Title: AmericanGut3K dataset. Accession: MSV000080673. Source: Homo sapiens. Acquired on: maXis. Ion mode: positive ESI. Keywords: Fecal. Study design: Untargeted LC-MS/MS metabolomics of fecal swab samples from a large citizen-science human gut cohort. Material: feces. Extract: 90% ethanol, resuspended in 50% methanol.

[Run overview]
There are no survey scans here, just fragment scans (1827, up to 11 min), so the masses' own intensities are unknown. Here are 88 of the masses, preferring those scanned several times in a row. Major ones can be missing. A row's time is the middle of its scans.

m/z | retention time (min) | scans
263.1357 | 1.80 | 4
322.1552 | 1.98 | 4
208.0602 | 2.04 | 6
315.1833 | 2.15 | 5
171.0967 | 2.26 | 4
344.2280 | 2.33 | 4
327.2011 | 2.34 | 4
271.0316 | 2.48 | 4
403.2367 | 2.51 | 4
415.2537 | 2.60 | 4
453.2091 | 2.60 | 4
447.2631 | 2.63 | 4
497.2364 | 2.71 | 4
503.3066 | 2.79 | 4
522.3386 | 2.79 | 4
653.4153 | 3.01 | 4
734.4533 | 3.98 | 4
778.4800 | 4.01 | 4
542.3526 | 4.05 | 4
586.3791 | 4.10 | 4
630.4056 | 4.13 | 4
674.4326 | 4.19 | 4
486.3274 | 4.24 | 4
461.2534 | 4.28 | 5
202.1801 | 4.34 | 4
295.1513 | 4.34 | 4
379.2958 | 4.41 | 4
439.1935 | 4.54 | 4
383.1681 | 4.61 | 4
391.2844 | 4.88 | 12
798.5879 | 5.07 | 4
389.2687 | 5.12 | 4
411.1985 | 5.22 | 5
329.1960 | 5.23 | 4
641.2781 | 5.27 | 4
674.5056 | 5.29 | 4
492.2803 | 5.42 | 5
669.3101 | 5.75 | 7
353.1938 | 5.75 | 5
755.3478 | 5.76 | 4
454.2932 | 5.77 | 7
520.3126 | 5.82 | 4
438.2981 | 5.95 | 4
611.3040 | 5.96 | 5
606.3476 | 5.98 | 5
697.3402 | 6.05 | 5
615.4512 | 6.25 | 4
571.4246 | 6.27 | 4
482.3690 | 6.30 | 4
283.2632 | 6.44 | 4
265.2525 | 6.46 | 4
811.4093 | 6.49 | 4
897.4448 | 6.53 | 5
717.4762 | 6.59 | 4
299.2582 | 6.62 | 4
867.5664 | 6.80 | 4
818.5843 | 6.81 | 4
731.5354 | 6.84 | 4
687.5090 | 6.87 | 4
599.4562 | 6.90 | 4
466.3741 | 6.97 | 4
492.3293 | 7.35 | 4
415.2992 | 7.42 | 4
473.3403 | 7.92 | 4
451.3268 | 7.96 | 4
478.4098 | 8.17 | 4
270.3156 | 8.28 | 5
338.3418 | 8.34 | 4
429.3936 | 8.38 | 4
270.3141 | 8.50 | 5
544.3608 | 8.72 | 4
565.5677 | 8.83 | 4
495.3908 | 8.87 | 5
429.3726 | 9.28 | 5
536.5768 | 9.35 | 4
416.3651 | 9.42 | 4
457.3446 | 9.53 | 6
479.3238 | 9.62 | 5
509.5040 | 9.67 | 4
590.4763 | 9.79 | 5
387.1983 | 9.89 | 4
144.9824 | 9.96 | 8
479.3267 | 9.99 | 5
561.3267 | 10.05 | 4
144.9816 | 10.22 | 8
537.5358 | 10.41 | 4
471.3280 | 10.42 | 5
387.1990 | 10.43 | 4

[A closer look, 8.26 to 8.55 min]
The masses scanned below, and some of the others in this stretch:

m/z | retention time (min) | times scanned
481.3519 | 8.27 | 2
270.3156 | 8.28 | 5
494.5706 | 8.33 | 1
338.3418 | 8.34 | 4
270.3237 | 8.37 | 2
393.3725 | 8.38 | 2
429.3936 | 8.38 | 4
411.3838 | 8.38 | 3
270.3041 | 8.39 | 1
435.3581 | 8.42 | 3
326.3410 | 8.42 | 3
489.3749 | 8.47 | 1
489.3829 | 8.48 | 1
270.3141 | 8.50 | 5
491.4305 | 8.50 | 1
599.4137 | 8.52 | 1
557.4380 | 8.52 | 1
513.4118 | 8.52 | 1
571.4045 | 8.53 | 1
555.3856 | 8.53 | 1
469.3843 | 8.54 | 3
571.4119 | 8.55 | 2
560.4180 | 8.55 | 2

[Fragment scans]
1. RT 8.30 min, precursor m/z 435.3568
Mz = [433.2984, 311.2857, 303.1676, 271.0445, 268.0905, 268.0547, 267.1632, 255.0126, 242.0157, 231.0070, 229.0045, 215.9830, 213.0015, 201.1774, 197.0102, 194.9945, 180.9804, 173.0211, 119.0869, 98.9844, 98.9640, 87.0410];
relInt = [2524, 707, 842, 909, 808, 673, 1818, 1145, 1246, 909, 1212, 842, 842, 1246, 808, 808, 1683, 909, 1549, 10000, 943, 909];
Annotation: Tentatively Tris(2-ethylhexyl)phosphate, CCCCC(CC)COP(=O)(OCC(CC)CCCC)OCC(CC)CCCC or a related isomer (C24H51O4P, [M+H]+). This scan alone may not settle the call. Confidence 0.55.
Peaks: m/z 98.9844 H4O4P+
Chance of each structure for C24H51O4P [M+H]+: 0.35 Tris(2-ethylhexyl)phosphate, CCCCC(CC)COP(=O)(OCC(CC)CCCC)OCC(CC)CCCC; 0.08 didodecyl hydrogen phosphate, CCCCCCCCCCCCOP(=O)(O)OCCCCCCCCCCCC; 0.05 trioctyl phosphate, CCCCCCCCOP(=O)(OCCCCCCCC)OCCCCCCCC; 0.52 none of these

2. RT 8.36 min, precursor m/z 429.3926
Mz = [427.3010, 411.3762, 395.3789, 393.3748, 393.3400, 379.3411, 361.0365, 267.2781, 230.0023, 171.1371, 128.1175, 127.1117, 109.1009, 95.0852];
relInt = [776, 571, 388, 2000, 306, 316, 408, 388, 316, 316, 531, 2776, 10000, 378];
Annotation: Composition C26H53O4+; not identified further. This scan alone may not settle the call. Confidence 0.91.
Peaks: m/z 109.1009 C8H13+; m/z 127.1117 C8H15O+

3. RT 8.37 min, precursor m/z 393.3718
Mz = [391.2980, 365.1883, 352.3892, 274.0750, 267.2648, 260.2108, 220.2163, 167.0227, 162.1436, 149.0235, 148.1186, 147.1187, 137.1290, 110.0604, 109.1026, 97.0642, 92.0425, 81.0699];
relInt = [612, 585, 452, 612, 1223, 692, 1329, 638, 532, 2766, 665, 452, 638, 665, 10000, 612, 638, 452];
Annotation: Ion formula probably C26H49O2+. This scan alone may not settle the call.

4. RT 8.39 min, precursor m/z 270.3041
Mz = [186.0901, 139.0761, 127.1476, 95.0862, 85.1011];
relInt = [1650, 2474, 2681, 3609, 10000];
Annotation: Unassigned.

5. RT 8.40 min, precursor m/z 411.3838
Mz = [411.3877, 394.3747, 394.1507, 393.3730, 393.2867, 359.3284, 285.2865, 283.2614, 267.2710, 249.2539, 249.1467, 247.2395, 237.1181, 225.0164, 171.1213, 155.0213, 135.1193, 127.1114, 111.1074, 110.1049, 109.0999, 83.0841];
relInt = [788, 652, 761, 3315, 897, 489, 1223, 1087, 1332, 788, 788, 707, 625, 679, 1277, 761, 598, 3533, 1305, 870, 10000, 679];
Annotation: Likely formula C26H50O3 ([M+H]+, ion C26H51O3+).

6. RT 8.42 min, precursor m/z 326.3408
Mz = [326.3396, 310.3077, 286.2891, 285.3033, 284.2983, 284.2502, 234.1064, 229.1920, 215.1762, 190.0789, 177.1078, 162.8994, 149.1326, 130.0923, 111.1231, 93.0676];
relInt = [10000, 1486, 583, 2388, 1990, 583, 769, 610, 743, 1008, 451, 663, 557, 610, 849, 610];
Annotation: Ion formula probably C21H44NO+.

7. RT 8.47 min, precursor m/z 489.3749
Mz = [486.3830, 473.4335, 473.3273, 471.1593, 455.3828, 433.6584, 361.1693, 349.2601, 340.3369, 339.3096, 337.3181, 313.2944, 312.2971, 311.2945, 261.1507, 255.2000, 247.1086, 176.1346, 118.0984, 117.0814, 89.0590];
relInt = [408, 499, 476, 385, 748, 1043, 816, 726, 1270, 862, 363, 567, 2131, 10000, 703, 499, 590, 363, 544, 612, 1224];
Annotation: Ion formula probably C27H53O7+. This scan alone may not settle the call. Confidence 0.83.
Peaks: m/z 311.2945 C20H39O2+

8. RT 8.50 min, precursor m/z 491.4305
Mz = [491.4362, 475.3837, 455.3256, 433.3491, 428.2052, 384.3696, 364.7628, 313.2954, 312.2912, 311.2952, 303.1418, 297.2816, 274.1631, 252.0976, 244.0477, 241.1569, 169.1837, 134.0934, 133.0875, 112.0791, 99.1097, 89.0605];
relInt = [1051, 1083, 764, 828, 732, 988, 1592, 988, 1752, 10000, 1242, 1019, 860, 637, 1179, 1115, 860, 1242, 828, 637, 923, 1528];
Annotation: Composition C28H59O6+; not identified further. This scan alone may not settle the call. Much of the strong signal is not assigned to this ion.

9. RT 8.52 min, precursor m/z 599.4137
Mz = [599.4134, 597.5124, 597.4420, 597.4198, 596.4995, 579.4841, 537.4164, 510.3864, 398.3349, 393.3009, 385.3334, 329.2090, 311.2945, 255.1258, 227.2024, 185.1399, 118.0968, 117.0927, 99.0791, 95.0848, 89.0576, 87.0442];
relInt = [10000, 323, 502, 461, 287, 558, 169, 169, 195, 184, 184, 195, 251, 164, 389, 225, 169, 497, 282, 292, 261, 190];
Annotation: Ion formula probably C33H59O9+. This scan alone may not settle the call.

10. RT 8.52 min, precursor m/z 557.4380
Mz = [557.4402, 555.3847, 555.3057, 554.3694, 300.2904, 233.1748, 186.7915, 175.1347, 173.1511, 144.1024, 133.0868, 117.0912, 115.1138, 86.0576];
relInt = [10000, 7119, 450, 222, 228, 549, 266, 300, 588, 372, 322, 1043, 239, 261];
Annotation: Ion formula probably C30H62NaO7+. Another ion of the same compound would help confirm this.

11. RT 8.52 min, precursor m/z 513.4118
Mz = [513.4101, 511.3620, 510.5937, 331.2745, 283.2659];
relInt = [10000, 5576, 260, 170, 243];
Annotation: Ion formula probably C28H58NaO6+. Another ion of the same compound would help confirm this.

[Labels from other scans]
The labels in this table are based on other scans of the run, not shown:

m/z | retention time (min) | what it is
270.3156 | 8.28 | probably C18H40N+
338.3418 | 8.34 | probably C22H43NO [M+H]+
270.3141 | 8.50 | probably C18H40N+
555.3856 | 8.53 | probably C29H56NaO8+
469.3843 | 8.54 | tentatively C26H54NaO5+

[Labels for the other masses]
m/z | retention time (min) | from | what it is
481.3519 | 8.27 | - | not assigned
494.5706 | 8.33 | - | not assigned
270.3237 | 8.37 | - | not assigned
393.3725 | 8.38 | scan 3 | tentatively C26H49O2+
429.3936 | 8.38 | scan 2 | probably C26H53O4+
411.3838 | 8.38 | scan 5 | probably C26H50O3 [M+H]+
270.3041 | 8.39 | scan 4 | not assigned
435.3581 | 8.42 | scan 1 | tentatively Tris(2-ethylhexyl)phosphate or an isomer, C24H51O4P [M+H]+, usually a lab contaminant
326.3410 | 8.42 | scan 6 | tentatively C21H44NO+
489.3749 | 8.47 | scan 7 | tentatively C27H53O7+
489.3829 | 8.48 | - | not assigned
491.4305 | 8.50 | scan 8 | probably C28H59O6+ (the spectrum may be mixed)
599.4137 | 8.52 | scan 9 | tentatively C33H59O9+
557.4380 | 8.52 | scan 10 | tentatively C30H62NaO7+
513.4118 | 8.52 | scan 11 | tentatively C28H58NaO6+
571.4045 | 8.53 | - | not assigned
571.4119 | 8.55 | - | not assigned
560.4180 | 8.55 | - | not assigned